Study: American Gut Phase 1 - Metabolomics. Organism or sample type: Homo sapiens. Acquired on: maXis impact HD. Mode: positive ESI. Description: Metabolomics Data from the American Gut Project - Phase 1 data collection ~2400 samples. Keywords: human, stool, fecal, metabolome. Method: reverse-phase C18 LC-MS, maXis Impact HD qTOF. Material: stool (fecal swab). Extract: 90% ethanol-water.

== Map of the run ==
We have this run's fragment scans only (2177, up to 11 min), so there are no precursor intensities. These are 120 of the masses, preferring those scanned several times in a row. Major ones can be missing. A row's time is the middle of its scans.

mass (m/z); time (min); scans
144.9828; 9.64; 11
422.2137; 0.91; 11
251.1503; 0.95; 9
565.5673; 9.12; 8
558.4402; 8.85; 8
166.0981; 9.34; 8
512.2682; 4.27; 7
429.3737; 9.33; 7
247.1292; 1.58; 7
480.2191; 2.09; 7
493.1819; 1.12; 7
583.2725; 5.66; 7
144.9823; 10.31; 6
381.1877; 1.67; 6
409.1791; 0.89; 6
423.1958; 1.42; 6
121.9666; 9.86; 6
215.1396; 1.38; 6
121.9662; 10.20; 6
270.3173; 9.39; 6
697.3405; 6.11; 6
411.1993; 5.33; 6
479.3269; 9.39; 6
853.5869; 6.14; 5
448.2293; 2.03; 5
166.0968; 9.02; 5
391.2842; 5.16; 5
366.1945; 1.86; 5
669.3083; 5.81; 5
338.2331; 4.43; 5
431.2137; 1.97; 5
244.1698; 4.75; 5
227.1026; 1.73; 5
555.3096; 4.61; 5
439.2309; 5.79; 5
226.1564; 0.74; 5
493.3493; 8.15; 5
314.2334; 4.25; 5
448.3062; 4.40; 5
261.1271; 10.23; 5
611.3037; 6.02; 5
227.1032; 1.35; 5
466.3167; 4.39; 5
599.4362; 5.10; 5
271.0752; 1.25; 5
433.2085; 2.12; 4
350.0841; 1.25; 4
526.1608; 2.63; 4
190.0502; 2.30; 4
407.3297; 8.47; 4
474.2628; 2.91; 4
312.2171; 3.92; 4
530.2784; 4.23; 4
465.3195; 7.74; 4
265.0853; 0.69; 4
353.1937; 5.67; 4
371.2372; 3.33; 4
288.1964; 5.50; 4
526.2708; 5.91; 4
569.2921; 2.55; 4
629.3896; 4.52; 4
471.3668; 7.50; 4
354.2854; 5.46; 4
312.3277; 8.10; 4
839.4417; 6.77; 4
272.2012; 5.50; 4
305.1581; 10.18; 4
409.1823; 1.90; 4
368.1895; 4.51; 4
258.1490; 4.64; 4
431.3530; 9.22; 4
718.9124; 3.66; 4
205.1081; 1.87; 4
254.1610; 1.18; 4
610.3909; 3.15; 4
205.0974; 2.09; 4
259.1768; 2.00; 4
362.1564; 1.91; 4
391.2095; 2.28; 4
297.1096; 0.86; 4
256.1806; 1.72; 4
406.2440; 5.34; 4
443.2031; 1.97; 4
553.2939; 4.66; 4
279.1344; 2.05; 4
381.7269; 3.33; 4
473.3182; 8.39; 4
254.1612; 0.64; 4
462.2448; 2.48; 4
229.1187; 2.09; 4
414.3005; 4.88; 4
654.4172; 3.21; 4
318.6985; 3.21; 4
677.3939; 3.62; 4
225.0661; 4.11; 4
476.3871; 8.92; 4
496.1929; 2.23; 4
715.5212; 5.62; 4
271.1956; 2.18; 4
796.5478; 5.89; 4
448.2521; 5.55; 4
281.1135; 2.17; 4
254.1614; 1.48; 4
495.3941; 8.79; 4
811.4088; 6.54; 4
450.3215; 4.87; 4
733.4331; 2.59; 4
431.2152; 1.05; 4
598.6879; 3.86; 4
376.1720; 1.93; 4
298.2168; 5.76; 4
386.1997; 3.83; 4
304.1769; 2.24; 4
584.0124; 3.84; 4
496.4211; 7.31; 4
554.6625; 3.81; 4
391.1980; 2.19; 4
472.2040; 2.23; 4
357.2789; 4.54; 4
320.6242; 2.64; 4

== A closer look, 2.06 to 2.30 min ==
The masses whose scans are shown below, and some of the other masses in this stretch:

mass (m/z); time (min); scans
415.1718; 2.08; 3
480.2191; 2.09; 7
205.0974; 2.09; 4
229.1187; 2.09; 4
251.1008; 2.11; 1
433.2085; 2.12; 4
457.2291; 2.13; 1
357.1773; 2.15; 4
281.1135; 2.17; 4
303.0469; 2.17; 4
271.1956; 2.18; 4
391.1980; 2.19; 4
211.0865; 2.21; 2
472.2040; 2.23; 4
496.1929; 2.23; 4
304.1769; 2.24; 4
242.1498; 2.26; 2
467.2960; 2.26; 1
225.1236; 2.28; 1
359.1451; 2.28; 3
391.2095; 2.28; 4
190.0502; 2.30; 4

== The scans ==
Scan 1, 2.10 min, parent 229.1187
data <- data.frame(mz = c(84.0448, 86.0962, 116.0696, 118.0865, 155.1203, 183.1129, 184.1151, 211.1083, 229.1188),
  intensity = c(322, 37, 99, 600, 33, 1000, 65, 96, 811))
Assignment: Formula C10H16N2O4, ion [M+H]+. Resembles Pyroglutamylvaline (N1C(=O)CCC1C(=O)NC(C(=O)O)C(C)C) but not peak for peak; possibly an isomer. Belongs to Organic acids and derivatives > Carboxylic acids and derivatives.
Assigned peaks: 229.1188 = C10H17N2O4+ (precursor); 211.1083 = C10H15N2O3+ (H2O lost); 183.1129 = C9H15N2O2+ (CH2O2 lost); 118.0865 = C5H12NO2+; 86.0962 = C5H12N+; 84.0448 = C4H6NO+

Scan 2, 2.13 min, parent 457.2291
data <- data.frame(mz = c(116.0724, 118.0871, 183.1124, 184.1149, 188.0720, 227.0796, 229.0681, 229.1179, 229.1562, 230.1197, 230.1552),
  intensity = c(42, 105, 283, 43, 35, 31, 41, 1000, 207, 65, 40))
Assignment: Elutes with scan 1, and together they fit one molecule, C10H16N2O4, as [M+H]+ there and [2M+H]+ here. The ion is then C20H33N4O8+.
Assigned peaks: 229.1179 = C10H17N2O4+; 183.1124 = C9H15N2O2+; 118.0871 = C5H12NO2+

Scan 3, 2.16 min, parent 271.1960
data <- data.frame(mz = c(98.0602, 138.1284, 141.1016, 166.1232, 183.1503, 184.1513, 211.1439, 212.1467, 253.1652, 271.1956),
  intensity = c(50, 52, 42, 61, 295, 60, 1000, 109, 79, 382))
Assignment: Fragments with one fitting formula: 138.1284 C9H16N+.

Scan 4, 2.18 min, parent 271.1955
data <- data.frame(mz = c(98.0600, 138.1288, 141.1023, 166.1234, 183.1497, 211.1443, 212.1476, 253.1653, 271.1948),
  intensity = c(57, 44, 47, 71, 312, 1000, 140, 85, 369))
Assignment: Not annotated.

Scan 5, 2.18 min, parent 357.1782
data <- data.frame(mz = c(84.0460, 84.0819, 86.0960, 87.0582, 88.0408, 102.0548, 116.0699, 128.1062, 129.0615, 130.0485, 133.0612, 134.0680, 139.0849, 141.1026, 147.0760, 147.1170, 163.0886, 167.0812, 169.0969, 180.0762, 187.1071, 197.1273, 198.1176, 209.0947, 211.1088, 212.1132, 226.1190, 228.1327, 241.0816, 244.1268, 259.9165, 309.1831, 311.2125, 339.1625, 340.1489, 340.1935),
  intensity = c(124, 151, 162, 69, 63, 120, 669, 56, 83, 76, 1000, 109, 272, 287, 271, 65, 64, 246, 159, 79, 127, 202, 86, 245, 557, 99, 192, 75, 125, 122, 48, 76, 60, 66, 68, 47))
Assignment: Best ion formula, uncertain: C15H25N4O6+. A better scan would help confirm this. (p = 0.79).
Assigned peaks: 241.0816 = C10H13N2O5+; 226.1190 = C10H16N3O3+; 211.1088 = C10H15N2O3+; 209.0947 = C13H11N3+•; 187.1071 = C8H15N2O3+; 180.0762 = C8H10N3O2+; 169.0969 = C8H13N2O2+; 167.0812 = C8H11N2O2+; 147.1170 = C11H15+; 147.0760 = C5H11N2O3+; 141.1026 = C7H13N2O+; 133.0612 = C4H9N2O3+; 116.0699 = C5H10NO2+; 102.0548 = C4H8NO2+; 86.0960 = C5H12N+; 84.0819 = C5H10N+

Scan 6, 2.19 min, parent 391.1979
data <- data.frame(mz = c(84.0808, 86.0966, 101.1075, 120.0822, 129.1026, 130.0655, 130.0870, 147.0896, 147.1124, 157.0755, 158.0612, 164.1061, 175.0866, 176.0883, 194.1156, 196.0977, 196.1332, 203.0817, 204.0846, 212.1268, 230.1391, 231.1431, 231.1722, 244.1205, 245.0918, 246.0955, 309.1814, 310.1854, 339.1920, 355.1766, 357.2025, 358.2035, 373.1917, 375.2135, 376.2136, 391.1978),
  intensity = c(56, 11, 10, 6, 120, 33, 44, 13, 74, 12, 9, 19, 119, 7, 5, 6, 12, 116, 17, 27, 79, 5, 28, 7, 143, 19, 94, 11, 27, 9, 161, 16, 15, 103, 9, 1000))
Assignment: Likely formula C19H26N4O5 ([M+H]+, ion C19H27N4O5+). (p = 0.80).
Assigned peaks: 391.1978 = C19H27N4O5+ (precursor); 355.1766 = C19H23N4O3+ (2 H2O lost); 309.1814 = C16H25N2O4+ (C3H2N2O lost); 245.0918 = C13H13N2O3+; 230.1391 = C11H20NO4+; 212.1268 = C9H16N4O2+•; 203.0817 = C11H11N2O2+; 196.1332 = C11H18NO2+; 175.0866 = C10H11N2O+; 164.1061 = C8H12N4+•; 158.0612 = C10H8NO+; 157.0755 = C10H9N2+; 147.1124 = C6H15N2O2+; 130.0870 = C6H12NO2+; 130.0655 = C9H8N+; 129.1026 = C6H13N2O+; 101.1075 = C5H13N2+; 86.0966 = C5H12N+; 84.0808 = C5H10N+
Ranked candidates for C19H26N4O5 [M+H]+: NCCCCC(NC(=O)CC1NC(=O)C(Cc2ccccc2)NC1=O)C(=O)O (in silico) (0.15); not listed (0.85)

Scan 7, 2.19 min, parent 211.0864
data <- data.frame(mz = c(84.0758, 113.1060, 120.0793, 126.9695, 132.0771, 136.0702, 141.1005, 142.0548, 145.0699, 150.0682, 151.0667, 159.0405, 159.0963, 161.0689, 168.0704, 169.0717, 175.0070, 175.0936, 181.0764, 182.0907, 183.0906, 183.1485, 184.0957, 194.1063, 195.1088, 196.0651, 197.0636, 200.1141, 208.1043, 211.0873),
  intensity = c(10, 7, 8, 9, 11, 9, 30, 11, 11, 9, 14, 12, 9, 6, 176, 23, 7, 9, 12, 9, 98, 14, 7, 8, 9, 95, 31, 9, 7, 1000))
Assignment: Ion formula C13H11N2O+; adduct and structure open. A better scan would help confirm this.

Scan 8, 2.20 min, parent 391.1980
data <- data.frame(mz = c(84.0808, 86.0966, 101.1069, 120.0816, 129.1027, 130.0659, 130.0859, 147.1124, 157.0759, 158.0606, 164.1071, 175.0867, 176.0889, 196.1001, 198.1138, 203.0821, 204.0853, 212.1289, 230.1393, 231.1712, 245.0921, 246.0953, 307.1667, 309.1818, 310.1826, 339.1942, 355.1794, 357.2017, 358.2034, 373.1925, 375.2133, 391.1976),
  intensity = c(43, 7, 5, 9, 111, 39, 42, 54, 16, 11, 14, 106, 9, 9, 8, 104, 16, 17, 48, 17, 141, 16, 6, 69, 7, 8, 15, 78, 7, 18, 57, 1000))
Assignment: Likely formula C19H26N4O5 ([M+H]+, ion C19H27N4O5+). (p = 0.80).
Assigned peaks: 391.1976 = C19H27N4O5+ (precursor); 309.1818 = C16H25N2O4+ (C3H2N2O lost); 307.1667 = C16H23N2O4+ (C3H4N2O lost); 245.0921 = C13H13N2O3+; 231.1712 = C11H23N2O3+; 230.1393 = C11H20NO4+; 212.1289 = C11H18NO3+; 203.0821 = C11H11N2O2+; 198.1138 = C10H16NO3+; 175.0867 = C10H11N2O+; 164.1071 = C10H14NO+; 158.0606 = C10H8NO+; 157.0759 = C10H9N2+; 147.1124 = C6H15N2O2+; 130.0859 = C6H12NO2+; 130.0659 = C9H8N+; 129.1027 = C6H13N2O+; 120.0816 = C8H10N+; 86.0966 = C5H12N+; 84.0808 = C5H10N+
Ranked candidates for C19H26N4O5 [M+H]+: NCCCCC(NC(=O)CC1NC(=O)C(Cc2ccccc2)NC1=O)C(=O)O (in silico) (0.15); not listed (0.85)

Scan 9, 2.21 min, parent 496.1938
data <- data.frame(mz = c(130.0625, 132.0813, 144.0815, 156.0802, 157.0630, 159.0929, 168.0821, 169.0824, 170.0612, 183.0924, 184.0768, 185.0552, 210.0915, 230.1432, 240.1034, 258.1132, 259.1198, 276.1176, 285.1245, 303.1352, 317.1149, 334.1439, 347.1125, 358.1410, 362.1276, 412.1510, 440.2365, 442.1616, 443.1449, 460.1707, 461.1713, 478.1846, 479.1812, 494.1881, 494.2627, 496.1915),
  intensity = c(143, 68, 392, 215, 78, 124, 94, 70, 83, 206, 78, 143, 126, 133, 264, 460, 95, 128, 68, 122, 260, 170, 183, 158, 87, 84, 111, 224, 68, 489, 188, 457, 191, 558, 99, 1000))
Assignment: Neutral losses: H2O to 478.1846, 3 H2O to 442.1616. Fragments with one fitting formula: 144.0815 C10H10N+, 132.0813 C9H10N+.

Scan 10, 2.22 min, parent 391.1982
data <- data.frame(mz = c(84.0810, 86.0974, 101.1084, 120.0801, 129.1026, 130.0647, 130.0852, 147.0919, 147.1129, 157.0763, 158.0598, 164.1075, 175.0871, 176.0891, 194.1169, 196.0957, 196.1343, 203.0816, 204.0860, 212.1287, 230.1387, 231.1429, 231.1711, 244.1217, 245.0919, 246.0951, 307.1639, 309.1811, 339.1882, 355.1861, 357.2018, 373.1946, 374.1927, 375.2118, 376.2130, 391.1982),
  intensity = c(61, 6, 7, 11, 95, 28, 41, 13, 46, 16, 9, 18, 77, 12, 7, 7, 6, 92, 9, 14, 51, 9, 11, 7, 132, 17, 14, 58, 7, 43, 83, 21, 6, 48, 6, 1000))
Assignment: Likely formula C19H26N4O5 ([M+H]+, ion C19H27N4O5+). (p = 0.80).
Assigned peaks: 391.1982 = C19H27N4O5+ (precursor); 309.1811 = C16H25N2O4+ (C3H2N2O lost); 245.0919 = C13H13N2O3+; 231.1711 = C11H23N2O3+; 230.1387 = C11H20NO4+; 212.1287 = C11H18NO3+; 203.0816 = C11H11N2O2+; 196.1343 = C11H18NO2+; 175.0871 = C10H11N2O+; 164.1075 = C10H14NO+; 158.0598 = C10H8NO+; 157.0763 = C10H9N2+; 147.1129 = C6H15N2O2+; 147.0919 = C9H11N2+; 130.0647 = C9H8N+; 129.1026 = C6H13N2O+; 120.0801 = C8H10N+; 101.1084 = C5H13N2+; 86.0974 = C5H12N+; 84.0810 = C5H10N+
Ranked candidates for C19H26N4O5 [M+H]+: NCCCCC(NC(=O)CC1NC(=O)C(Cc2ccccc2)NC1=O)C(=O)O (in silico) (0.15); not listed (0.85)

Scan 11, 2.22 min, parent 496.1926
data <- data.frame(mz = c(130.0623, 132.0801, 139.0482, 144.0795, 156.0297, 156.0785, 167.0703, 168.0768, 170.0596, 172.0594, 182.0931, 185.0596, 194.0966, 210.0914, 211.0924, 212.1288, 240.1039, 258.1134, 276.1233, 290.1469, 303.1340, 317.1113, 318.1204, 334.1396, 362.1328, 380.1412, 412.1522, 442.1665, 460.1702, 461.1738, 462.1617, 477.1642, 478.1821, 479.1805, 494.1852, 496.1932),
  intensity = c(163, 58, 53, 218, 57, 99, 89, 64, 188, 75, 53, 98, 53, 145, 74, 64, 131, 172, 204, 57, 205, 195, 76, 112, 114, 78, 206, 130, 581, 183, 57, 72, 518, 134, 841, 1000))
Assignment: Neutral losses: H2O to 478.1821, C6H10O5 to 334.1396. Fragments with one fitting formula: 168.0768 C7H10N3O2+, 156.0297 C6H6NO4+.

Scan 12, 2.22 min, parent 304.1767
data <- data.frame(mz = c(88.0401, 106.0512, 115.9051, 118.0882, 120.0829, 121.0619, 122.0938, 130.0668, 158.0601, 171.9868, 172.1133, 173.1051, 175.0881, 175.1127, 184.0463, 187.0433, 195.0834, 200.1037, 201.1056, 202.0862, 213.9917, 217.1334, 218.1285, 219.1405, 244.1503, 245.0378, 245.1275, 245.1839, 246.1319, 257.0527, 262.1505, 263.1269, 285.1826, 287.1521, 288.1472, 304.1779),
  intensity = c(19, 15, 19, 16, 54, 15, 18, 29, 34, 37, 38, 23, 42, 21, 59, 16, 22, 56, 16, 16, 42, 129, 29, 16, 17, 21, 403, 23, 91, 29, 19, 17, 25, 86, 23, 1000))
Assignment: [M+H]+ of C15H21N5O2; probably N=C(N)NCCCC1NC(=O)C(Cc2ccccc2)NC1=O or a near isomer. (p = 0.71).
Assigned peaks: 304.1779 = C15H22N5O2+ (precursor); 245.1275 = C12H15N5O+•; 218.1285 = C12H16N3O+ (C3H6N2O lost); 217.1334 = C13H17N2O+ (C2H5N3O lost); 175.1127 = C12H15O+; 172.1133 = C12H14N+; 158.0601 = C10H8NO+; 88.0401 = C3H6NO2+

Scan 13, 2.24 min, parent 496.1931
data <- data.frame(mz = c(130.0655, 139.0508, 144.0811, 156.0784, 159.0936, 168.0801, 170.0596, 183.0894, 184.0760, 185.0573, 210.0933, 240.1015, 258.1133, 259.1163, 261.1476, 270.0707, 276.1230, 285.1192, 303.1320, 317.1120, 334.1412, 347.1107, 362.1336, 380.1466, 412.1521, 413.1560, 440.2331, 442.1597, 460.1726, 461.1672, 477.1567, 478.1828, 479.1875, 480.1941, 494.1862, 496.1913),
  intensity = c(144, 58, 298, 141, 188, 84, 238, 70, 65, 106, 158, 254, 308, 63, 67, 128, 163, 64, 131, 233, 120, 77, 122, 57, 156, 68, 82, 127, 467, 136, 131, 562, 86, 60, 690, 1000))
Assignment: Neutral losses: H2O to 478.1828, 2 H2O to 460.1726, C6H10O5 to 334.1412. Fragments with one fitting formula: 144.0811 C10H10N+, 139.0508 C6H7N2O2+, 130.0655 C9H8N+.

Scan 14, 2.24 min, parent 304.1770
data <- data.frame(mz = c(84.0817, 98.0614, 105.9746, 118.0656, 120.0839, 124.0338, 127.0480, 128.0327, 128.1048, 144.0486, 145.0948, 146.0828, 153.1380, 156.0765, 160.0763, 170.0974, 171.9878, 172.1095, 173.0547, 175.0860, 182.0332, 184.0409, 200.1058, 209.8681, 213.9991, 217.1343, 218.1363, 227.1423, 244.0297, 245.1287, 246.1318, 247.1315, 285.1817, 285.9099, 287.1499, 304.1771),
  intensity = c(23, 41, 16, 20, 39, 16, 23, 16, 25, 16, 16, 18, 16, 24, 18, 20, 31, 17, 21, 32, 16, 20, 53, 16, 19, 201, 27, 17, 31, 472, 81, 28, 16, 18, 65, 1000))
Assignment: [M+H]+ of C15H21N5O2; a weak lead is N=C(N)NCCCC1NC(=O)C(Cc2ccccc2)NC1=O or something close to it. (p = 0.62).
Assigned peaks: 304.1771 = C15H22N5O2+ (precursor); 287.1499 = C15H19N4O2+ (NH3 lost); 245.1287 = C14H17N2O2+ (CH5N3 lost); 217.1343 = C13H17N2O+ (C2H5N3O lost); 200.1058 = C11H12N4+•; 170.0974 = C12H12N+; 156.0765 = C6H10N3O2+; 118.0656 = C8H8N+; 84.0817 = C5H10N+

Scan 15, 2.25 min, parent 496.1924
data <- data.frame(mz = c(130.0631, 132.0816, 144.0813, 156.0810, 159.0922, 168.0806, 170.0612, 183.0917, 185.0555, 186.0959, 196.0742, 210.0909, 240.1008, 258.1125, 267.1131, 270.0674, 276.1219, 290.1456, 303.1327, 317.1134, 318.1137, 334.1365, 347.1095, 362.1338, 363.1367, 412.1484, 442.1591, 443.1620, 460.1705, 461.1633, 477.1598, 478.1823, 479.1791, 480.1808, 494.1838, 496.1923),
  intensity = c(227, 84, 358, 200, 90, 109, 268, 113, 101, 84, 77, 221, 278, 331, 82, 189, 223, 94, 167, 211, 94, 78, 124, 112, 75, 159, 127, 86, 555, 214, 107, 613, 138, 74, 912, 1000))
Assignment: Neutral losses: H2O to 478.1823. Fragments with one fitting formula: 159.0922 C10H11N2+, 156.0810 C11H10N+, 144.0813 C10H10N+.

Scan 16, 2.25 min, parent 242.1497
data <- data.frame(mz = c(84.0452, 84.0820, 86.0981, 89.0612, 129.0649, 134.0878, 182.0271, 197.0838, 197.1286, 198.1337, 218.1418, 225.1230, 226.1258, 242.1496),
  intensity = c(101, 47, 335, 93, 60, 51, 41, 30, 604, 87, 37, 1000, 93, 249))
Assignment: Best ion formula, uncertain: C11H20N3O3+. This ion alone may not settle the call. (p = 0.61).
Assigned peaks: 242.1496 = C11H20N3O3+ (precursor); 225.1230 = C11H17N2O3+ (NH3 lost); 197.1286 = C10H17N2O2+ (CH3NO lost); 84.0452 = C4H6NO+

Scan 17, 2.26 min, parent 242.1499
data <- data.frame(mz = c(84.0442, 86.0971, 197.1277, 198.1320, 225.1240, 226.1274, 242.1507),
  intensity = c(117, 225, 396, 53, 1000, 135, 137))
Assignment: Best ion formula, uncertain: C11H20N3O3+. This ion alone may not settle the call. (p = 0.88).
Assigned peaks: 242.1507 = C11H20N3O3+ (precursor); 225.1240 = C11H17N2O3+ (NH3 lost); 86.0971 = C5H12N+; 84.0442 = C4H6NO+

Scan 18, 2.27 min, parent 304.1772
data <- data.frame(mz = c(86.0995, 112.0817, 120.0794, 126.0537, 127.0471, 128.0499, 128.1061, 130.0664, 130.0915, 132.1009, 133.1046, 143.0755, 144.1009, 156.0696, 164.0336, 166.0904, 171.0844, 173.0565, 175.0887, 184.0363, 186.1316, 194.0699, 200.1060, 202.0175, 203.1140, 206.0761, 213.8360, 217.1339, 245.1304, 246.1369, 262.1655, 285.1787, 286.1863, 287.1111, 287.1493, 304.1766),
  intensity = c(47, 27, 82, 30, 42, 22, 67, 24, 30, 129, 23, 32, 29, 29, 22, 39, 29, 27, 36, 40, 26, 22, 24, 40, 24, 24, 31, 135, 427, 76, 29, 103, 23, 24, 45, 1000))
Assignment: Best ion formula, uncertain: C15H22N5O2+. A better scan would help confirm this.

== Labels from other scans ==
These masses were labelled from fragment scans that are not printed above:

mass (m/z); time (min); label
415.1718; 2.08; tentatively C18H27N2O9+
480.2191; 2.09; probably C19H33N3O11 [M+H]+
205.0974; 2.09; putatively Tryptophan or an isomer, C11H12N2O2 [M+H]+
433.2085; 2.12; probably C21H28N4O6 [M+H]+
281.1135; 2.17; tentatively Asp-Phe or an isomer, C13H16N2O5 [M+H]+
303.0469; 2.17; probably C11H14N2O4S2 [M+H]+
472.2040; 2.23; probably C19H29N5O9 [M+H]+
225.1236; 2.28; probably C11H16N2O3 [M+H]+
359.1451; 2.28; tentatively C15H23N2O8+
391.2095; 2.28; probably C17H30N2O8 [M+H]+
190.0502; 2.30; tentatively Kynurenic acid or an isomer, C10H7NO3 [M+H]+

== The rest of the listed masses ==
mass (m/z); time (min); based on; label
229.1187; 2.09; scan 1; tentatively Pyroglutamylvaline or an isomer, C10H16N2O4 [M+H]+
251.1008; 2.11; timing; probably [M+Na]+ of the molecule that gives 229.1187 (tentatively Pyroglutamylvaline or an isomer)
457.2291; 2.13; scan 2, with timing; probably [2M+H]+ of the molecule that gives 229.1187 (tentatively Pyroglutamylvaline or an isomer)
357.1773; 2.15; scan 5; tentatively C15H25N4O6+
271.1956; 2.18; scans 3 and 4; unknown
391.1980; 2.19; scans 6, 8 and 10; probably C19H26N4O5 [M+H]+
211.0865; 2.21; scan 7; probably C13H11N2O+
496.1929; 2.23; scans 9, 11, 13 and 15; unknown
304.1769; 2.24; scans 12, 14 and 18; likely N=C(N)NCCCC1NC(=O)C(Cc2ccccc2)NC1=O or an isomer, C15H21N5O2 [M+H]+
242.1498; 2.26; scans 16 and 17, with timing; probably [M+NH4]+ of the molecule that gives 225.1236 (C11H16N2O3)
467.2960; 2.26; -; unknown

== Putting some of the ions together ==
- At 2.09 min, 3 masses probably come from one molecule, tentatively Pyroglutamylvaline or an isomer (C10H16N2O4): 229.1187 [M+H]+, 251.1008 [M+Na]+ and 457.2291 [2M+H]+.
- At 2.28 min, 2 masses probably come from one molecule, C11H16N2O3: 225.1236 [M+H]+ and 242.1498 [M+NH4]+.